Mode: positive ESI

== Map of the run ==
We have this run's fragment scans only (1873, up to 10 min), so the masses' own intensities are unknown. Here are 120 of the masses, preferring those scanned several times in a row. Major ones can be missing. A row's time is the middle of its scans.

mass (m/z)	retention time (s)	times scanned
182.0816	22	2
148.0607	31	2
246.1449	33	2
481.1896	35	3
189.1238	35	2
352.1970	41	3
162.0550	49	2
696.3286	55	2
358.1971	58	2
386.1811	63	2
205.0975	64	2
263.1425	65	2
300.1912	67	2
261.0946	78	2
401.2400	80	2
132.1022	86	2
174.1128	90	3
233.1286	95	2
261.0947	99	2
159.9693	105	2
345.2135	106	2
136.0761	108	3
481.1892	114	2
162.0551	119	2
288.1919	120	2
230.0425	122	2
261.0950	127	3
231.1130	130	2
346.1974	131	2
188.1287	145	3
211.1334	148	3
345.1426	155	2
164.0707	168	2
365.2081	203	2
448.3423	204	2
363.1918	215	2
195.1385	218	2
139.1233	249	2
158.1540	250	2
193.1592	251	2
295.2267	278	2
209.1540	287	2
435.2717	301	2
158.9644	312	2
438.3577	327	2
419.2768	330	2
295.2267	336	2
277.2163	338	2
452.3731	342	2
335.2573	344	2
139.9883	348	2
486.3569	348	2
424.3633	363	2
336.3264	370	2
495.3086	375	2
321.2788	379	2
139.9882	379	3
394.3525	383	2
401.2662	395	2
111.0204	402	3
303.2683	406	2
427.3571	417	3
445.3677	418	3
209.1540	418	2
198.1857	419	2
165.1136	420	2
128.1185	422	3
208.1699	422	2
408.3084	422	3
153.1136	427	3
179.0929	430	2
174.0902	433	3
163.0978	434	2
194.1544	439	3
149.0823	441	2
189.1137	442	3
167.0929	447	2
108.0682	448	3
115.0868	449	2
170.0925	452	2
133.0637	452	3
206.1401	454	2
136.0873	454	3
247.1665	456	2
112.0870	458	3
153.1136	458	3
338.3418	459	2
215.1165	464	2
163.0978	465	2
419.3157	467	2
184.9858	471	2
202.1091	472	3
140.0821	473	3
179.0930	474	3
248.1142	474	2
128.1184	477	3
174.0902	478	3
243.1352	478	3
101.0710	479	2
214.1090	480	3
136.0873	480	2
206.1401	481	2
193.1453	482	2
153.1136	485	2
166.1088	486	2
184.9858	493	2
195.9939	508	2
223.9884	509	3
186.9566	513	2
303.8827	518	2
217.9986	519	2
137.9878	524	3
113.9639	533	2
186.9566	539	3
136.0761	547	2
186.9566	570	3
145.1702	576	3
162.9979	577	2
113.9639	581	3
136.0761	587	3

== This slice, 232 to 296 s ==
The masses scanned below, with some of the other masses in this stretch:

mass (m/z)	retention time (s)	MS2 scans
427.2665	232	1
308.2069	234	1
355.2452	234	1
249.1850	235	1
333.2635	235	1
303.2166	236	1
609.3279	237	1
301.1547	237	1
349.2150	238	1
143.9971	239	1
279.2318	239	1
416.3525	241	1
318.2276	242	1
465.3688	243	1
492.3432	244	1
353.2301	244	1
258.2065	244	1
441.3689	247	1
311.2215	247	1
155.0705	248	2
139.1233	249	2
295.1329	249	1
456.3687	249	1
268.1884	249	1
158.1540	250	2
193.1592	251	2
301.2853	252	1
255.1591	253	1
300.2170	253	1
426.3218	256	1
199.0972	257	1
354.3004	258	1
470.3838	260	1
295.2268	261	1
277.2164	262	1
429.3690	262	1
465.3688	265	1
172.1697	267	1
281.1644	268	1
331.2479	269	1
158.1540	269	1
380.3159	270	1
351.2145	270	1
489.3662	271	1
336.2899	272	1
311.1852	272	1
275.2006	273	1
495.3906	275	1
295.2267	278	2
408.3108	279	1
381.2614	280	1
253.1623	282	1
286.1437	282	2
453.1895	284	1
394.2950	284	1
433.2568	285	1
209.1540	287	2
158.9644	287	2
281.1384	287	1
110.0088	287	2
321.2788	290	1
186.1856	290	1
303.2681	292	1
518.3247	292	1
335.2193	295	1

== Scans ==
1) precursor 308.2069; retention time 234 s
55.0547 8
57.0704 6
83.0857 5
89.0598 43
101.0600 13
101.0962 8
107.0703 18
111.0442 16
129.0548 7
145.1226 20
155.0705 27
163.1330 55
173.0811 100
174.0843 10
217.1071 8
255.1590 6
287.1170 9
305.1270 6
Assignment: Ion formula C14H30NO6+; adduct and structure open.
Peaks:
255.1590 C14H23O4+ loss of 2 H2O + NH3
163.1330 C8H19O3+
155.0705 C8H11O3+
145.1226 C8H17O2+
129.0548 C6H9O3+
111.0442 C6H7O2+
107.0703 C4H11O3+
101.0962 C6H13O+
101.0600 C5H9O2+
89.0598 C4H9O2+
83.0857 C6H11+
57.0704 C4H9+
55.0547 C4H7+

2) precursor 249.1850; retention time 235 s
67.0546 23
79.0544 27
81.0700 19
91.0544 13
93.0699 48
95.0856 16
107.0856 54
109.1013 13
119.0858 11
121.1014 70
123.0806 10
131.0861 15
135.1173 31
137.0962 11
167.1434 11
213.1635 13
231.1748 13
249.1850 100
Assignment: Ion formula C16H25O2+; adduct and structure open.
Peaks:
249.1850 C16H25O2+ precursor
231.1748 C16H23O+ loss of H2O
213.1635 C16H21+ loss of 2 H2O
167.1434 C11H19O+ loss of C5H6O
137.0962 C9H13O+
135.1173 C10H15+
131.0861 C10H11+
123.0806 C8H11O+
121.1014 C9H13+
119.0858 C9H11+
109.1013 C8H13+
107.0856 C8H11+
95.0856 C7H11+
93.0699 C7H9+
91.0544 C7H7+
81.0700 C6H9+
79.0544 C6H7+
67.0546 C5H7+

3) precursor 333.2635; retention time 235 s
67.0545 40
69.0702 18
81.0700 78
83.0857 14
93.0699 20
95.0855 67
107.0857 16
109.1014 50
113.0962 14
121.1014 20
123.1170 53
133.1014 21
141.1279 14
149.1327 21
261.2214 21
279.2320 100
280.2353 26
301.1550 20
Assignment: Level 3: related to the [M+H]+ ion of 13,14-dihydro Prostaglandin F1-alpha, CCCCCC(O)CCC1C(O)CC(O)C1CCCCCCC(=O)O, with -C2H2 (-26.0157 Da). Ion C18H37O5+, neutral C18H36O5. The formula is firmer than the structure.
Peaks:
279.2320 C18H31O2+ loss of 3 H2O
261.2214 C18H29O+
149.1327 C11H17+
133.1014 C10H13+
123.1170 C9H15+
121.1014 C9H13+
109.1014 C8H13+
107.0857 C8H11+
95.0855 C7H11+
93.0699 C7H9+
83.0857 C6H11+
81.0700 C6H9+
69.0702 C5H9+
67.0545 C5H7+

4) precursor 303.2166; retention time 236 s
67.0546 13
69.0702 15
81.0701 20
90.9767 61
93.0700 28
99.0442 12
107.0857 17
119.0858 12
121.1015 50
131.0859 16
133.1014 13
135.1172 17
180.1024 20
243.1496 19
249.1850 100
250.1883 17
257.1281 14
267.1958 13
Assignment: Ion C16H31O5+, likely [M+H]+ of C16H30O5; structure open. Likely class: Fatty Acyls.
Peaks:
267.1958 C16H27O3+ loss of 2 H2O
249.1850 C16H25O2+ loss of 3 H2O
135.1172 C10H15+
133.1014 C10H13+
131.0859 C10H11+
121.1015 C9H13+
119.0858 C9H11+
107.0857 C8H11+
99.0442 C5H7O2+
93.0700 C7H9+
81.0701 C6H9+
69.0702 C5H9+
67.0546 C5H7+

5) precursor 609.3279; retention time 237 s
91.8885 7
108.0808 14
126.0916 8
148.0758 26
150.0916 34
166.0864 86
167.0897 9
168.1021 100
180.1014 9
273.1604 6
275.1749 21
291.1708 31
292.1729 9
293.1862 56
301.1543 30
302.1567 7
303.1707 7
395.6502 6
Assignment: Ion C33H45N4O7+, likely [M+H]+ of C33H44N4O7; structure open. Likely class: Tetrapyrroles and derivatives.
Candidates for C33H44N4O7 [M+H]+, with the chance of each:
CCC1=C(C)C(Cc2[nH]c(Cc3[nH]c(CC4NC(=O)C(C)=C4CCO)c(C)c3CCC(=O)O)c(CCC(=O)O)c2C)NC1=O (0.10)
something else (0.90)
Peaks:
303.1707 C17H23N2O3+
301.1543 C17H21N2O3+
293.1862 C16H25N2O3+
291.1708 C16H23N2O3+
275.1749 C16H23N2O2+
273.1604 C16H21N2O2+
180.1014 C10H14NO2+
168.1021 C9H14NO2+
166.0864 C9H12NO2+
150.0916 C9H12NO+
148.0758 C9H10NO+
126.0916 C7H12NO+
108.0808 C7H10N+

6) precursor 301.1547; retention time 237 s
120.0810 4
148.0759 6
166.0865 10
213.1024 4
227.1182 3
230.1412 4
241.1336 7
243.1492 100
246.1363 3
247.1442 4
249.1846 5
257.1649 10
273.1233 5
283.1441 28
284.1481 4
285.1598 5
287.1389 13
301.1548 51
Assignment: Ion formula C17H21N2O3+; adduct and structure open.
Peaks:
301.1548 C17H21N2O3+ precursor
287.1389 C16H19N2O3+ loss of CH2
283.1441 C17H19N2O2+ loss of H2O
273.1233 C15H17N2O3+ loss of C2H4
257.1649 C16H21N2O+ loss of CO2
247.1442 C14H19N2O2+ loss of C3H2O
243.1492 C15H19N2O+ loss of C2H2O2
241.1336 C15H17N2O+ loss of C2H4O2
213.1024 C13H13N2O+ loss of C4H8O2
166.0865 C9H12NO2+
148.0759 C9H10NO+

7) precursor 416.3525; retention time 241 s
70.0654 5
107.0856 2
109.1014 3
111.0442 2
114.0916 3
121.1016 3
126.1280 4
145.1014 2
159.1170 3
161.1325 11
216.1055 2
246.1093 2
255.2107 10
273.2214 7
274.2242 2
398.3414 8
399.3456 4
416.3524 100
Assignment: Tentative: Tomatidine (C27H45NO2, [M+H]+), CC1CCC2(NC1)OC1CC3C4CCC5CC(O)CCC5(C)C4CCC3(C)C1C2C, or a close isomer. (Lipids and lipid-like molecules > Steroids and steroid derivatives).
Peaks:
416.3524 C27H46NO2+ precursor
398.3414 C27H44NO+ loss of H2O
273.2214 C19H29O+
255.2107 C19H27+
161.1325 C12H17+
159.1170 C12H15+
145.1014 C11H13+
126.1280 C8H16N+
121.1016 C9H13+
114.0916 C6H12NO+
109.1014 C8H13+
107.0856 C8H11+
70.0654 C4H8N+

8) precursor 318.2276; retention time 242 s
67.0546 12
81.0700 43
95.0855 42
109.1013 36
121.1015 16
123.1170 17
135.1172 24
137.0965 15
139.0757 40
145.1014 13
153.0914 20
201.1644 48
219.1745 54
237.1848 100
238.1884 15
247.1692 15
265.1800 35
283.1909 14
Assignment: Ion C16H32NO5+, likely [M+NH4]+ of C16H28O5; structure open.
Peaks:
283.1909 C16H27O4+ loss of H2O + NH3
265.1800 C16H25O3+ loss of 2 H2O + NH3
247.1692 C16H23O2+
237.1848 C15H25O2+
219.1745 C15H23O+
201.1644 C15H21+
153.0914 C9H13O2+
145.1014 C11H13+
139.0757 C8H11O2+
137.0965 C9H13O+
135.1172 C10H15+
123.1170 C9H15+
121.1015 C9H13+
109.1013 C8H13+
95.0855 C7H11+
81.0700 C6H9+
67.0546 C5H7+

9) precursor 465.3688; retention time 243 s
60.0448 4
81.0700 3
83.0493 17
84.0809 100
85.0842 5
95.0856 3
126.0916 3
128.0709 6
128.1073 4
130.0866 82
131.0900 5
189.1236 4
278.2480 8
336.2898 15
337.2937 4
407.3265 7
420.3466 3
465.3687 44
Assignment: Ion C27H49N2O4+, likely [M+H]+ of C27H48N2O4; structure open. Likely class: Carboxylic acids and derivatives.
Peaks:
465.3687 C27H49N2O4+ precursor
407.3265 C24H43N2O3+ loss of C3H6O
336.2898 C21H38NO2+
278.2480 C18H32NO+
189.1236 C8H17N2O3+
130.0866 C6H12NO2+
128.0709 C6H10NO2+
84.0809 C5H10N+
83.0493 C5H7O+
60.0448 C2H6NO+

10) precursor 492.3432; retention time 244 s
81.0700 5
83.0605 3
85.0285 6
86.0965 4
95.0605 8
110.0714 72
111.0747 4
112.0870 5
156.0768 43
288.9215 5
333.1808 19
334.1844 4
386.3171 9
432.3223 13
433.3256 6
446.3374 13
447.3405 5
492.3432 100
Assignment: Ion formula C27H46N3O5+; adduct and structure open.
Peaks:
492.3432 C27H46N3O5+ precursor
446.3374 C26H44N3O3+ loss of CH2O2
432.3223 C25H42N3O3+ loss of C2H4O2
386.3171 C24H40N3O+
333.1808 C18H25N2O4+
156.0768 C6H10N3O2+
112.0870 C5H10N3+
110.0714 C5H8N3+
95.0605 C5H7N2+
86.0965 C5H12N+
85.0285 C4H5O2+
83.0605 C4H7N2+
81.0700 C6H9+

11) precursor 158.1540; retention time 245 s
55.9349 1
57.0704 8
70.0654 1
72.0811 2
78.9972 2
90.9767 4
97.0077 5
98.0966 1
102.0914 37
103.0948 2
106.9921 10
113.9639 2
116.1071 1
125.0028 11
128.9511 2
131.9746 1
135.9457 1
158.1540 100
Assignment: Ion formula C9H20NO+; adduct and structure open.
Peaks:
158.1540 C9H20NO+ precursor
102.0914 C5H12NO+ loss of C4H8
72.0811 C4H10N+ loss of C5H10O
57.0704 C4H9+

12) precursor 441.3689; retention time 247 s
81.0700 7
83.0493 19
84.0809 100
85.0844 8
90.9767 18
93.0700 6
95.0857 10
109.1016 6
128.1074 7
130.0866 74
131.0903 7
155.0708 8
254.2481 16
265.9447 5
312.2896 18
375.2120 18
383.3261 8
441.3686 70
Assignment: Best ion formula, uncertain: C25H49N2O4+.
Candidates for C25H48N2O4 [M+H]+, with the chance of each:
6-(dodecanoylamino)-2-(heptanoylamino)hexanoic acid, CCCCCCCCCCCC(=O)NCCCCC(NC(=O)CCCCCC)C(=O)O (0.14)
something else (0.86)
Peaks:
441.3686 C25H49N2O4+ precursor
383.3261 C22H43N2O3+ loss of C3H6O
312.2896 C19H38NO2+
254.2481 C16H32NO+
155.0708 C8H11O3+
130.0866 C6H12NO2+
128.1074 C7H14NO+
109.1016 C8H13+
95.0857 C7H11+
93.0700 C7H9+
84.0809 C5H10N+
83.0493 C5H7O+
81.0700 C6H9+

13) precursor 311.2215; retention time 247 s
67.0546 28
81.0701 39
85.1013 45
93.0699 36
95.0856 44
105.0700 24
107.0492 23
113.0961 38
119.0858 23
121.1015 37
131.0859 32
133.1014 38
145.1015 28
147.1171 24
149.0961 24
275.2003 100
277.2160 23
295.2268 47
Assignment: Ion formula C18H31O4+; adduct and structure open. Likely class: Fatty Acyls.
Peaks:
275.2003 C18H27O2+ loss of 2 H2O
149.0961 C10H13O+
147.1171 C11H15+
145.1015 C11H13+
133.1014 C10H13+
131.0859 C10H11+
121.1015 C9H13+
119.0858 C9H11+
113.0961 C7H13O+
107.0492 C7H7O+
105.0700 C8H9+
95.0856 C7H11+
93.0699 C7H9+
85.1013 C6H13+
81.0701 C6H9+
67.0546 C5H7+

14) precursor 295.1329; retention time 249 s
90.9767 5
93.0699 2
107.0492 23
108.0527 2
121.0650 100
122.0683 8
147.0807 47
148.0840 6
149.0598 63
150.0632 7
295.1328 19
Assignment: Ion formula C19H19O3+; adduct and structure open.
Peaks:
295.1328 C19H19O3+ precursor
149.0598 C9H9O2+
147.0807 C10H11O+
121.0650 C8H9O+
107.0492 C7H7O+

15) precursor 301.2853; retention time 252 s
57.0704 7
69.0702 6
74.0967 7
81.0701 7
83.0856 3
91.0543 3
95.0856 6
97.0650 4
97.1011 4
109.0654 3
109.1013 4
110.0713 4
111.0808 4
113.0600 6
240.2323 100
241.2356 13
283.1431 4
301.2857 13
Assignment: Ion formula C17H37N2O2+; adduct and structure open.
Candidates for C17H36N2O2 [M+H]+, with the chance of each:
lauramidopropyl dimethylamine oxide, CCCCCCCCCCCC(=O)NCCC[N+](C)(C)[O-] (0.24)
something else (0.76)
Peaks:
301.2857 C17H37N2O2+ precursor
240.2323 C15H30NO+ loss of C2H7NO
113.0600 C6H9O2+
97.0650 C6H9O+
95.0856 C7H11+
81.0701 C6H9+
74.0967 C4H12N+
69.0702 C5H9+
57.0704 C4H9+

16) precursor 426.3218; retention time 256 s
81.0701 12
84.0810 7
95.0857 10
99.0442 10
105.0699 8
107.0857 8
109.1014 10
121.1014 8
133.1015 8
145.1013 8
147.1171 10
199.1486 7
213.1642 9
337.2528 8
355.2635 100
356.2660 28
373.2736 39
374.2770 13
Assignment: Ion formula C24H44NO5+; adduct and structure open. Likely class: Steroids and steroid derivatives.
Peaks:
373.2736 C24H37O3+ loss of 2 H2O + NH3
355.2635 C24H35O2+
337.2528 C24H33O+
213.1642 C16H21+
199.1486 C15H19+
147.1171 C11H15+
145.1013 C11H13+
133.1015 C10H13+
121.1014 C9H13+
109.1014 C8H13+
107.0857 C8H11+
105.0699 C8H9+
99.0442 C5H7O2+
95.0857 C7H11+
81.0701 C6H9+

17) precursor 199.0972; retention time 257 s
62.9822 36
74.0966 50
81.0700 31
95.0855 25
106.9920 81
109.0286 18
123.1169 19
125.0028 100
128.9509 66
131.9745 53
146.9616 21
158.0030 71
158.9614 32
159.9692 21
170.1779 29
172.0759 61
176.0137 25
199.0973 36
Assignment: By mass alone: 123.1169 C9H15+, 109.0286 C6H5O2+, 95.0855 C7H11+, 81.0700 C6H9+. Formula: undetermined. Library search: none.

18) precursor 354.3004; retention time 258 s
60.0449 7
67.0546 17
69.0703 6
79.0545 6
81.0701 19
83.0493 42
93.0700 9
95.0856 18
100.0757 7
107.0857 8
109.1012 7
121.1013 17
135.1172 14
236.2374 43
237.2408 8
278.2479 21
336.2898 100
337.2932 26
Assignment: Ion C21H40NO3+, likely [M+H]+ of C21H39NO3; structure open.
Peaks:
336.2898 C21H38NO2+ loss of H2O
278.2479 C18H32NO+ loss of C3H8O2
236.2374 C16H30N+
135.1172 C10H15+
121.1013 C9H13+
109.1012 C8H13+
107.0857 C8H11+
100.0757 C5H10NO+
95.0856 C7H11+
93.0700 C7H9+
83.0493 C5H7O+
81.0701 C6H9+
79.0545 C6H7+
69.0703 C5H9+
67.0546 C5H7+
60.0449 C2H6NO+

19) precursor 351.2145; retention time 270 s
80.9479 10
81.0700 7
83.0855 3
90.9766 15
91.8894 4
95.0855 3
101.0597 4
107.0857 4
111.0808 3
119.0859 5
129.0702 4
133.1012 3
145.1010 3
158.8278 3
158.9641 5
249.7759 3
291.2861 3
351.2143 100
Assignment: Best ion formula, uncertain: C18H32NaO5+. This ion alone may not settle the call.

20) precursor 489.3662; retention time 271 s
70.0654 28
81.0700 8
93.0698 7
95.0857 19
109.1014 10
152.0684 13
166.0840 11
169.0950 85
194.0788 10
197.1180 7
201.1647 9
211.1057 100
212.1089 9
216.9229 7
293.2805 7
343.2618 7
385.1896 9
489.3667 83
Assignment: Best ion formula, uncertain: C27H50N2NaO4+.
Peaks:
489.3667 C27H50N2NaO4+ precursor
343.2618 C21H36NaO2+
211.1057 C8H16N2NaO3+
201.1647 C15H21+
197.1180 C11H17O3+
194.0788 C8H13NNaO3+
169.0950 C6H14N2NaO2+
166.0840 C7H13NNaO2+
152.0684 C6H11NNaO2+
109.1014 C8H13+
95.0857 C7H11+
93.0698 C7H9+
81.0700 C6H9+
70.0654 C4H8N+

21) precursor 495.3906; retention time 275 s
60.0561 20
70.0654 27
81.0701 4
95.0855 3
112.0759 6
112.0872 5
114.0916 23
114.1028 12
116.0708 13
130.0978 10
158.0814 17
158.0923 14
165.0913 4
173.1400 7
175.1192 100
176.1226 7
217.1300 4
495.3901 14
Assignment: Best ion formula, uncertain: C27H51N4O4+.
Peaks:
495.3901 C27H51N4O4+ precursor
217.1300 C8H17N4O3+
175.1192 C6H15N4O2+
173.1400 C7H17N4O+
158.0923 C6H12N3O2+
158.0814 C7H12NO3+
130.0978 C5H12N3O+
116.0708 C5H10NO2+
114.1028 C5H12N3+
114.0916 C6H12NO+
112.0872 C5H10N3+
112.0759 C6H10NO+
81.0701 C6H9+
70.0654 C4H8N+

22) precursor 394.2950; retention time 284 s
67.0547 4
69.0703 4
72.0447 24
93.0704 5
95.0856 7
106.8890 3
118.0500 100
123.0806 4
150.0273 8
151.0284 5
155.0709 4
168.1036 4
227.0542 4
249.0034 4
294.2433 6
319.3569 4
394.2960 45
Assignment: Best ion formula, uncertain: C23H40NO4+. This scan alone may not settle the call.
Peaks:
394.2960 C23H40NO4+ precursor
294.2433 C18H32NO2+
155.0709 C8H11O3+
118.0500 C4H8NO3+
95.0856 C7H11+
93.0704 C7H9+
72.0447 C3H6NO+
69.0703 C5H9+

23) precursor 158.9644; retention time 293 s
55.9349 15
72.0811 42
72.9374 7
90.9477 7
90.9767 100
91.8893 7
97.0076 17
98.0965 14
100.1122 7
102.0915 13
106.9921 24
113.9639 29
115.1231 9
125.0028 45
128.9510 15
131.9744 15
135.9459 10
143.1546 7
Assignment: Formula: undetermined. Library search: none.

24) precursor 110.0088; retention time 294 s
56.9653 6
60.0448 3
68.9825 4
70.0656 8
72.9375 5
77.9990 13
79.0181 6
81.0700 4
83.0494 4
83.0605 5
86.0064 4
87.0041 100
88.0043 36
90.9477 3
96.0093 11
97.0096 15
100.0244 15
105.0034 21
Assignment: Likely magnesium adduct ion: MgC3H4NO2+.

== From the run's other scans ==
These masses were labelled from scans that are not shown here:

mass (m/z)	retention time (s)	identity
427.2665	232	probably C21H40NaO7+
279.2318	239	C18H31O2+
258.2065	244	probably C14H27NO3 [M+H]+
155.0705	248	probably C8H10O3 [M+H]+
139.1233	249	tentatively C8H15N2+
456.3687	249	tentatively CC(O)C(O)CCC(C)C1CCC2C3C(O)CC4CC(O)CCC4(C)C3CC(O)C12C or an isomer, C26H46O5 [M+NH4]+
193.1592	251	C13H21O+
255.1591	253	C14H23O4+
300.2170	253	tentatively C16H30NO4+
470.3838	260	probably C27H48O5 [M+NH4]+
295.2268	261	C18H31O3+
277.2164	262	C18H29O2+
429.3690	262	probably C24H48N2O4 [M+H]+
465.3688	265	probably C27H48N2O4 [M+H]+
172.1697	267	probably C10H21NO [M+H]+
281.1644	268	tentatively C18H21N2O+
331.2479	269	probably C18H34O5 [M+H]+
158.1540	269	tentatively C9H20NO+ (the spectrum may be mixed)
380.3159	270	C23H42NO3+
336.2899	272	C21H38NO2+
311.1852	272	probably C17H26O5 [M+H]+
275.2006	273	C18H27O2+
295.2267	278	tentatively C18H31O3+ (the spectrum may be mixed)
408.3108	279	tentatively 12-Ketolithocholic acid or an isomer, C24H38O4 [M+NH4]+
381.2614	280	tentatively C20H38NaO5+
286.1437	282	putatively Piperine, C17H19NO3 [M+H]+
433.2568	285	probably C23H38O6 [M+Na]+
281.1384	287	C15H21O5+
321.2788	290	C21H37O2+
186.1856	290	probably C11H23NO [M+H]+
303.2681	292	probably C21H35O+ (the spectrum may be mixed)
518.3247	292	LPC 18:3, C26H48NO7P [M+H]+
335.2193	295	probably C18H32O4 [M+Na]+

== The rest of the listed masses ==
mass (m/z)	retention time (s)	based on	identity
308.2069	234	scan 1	C14H30NO6+
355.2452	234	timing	probably [M+Na]+ of the molecule that gives 333.2635 (C18H36O5)
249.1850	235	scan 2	C16H25O2+
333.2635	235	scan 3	probably C18H36O5 [M+H]+
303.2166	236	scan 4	probably C16H30O5 [M+H]+
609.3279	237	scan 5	probably C33H44N4O7 [M+H]+
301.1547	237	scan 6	C17H21N2O3+
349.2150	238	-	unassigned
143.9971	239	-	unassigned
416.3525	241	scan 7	tentatively Tomatidine or an isomer, C27H45NO2 [M+H]+
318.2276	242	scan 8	probably C16H28O5 [M+NH4]+
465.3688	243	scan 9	probably C27H48N2O4 [M+H]+
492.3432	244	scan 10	C27H46N3O5+
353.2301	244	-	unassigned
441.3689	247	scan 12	tentatively C25H49N2O4+
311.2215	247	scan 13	C18H31O4+
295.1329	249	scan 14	C19H19O3+
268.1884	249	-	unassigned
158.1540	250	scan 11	C9H20NO+
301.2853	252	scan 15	C17H37N2O2+
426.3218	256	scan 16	C24H44NO5+
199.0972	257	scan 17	unassigned
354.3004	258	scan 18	probably C21H39NO3 [M+H]+
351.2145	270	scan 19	tentatively C18H32NaO5+
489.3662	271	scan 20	tentatively C27H50N2NaO4+
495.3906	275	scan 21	tentatively C27H51N4O4+
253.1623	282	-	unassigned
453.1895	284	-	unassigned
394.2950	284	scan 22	tentatively C23H40NO4+
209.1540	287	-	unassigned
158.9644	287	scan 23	unassigned
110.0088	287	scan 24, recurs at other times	probably a magnesium adduct ion (perhaps background, or a peak's tail)

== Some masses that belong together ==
- At 235 s, 2 masses probably come from one molecule, C18H36O5: 333.2635 [M+H]+ and 355.2452 [M+Na]+.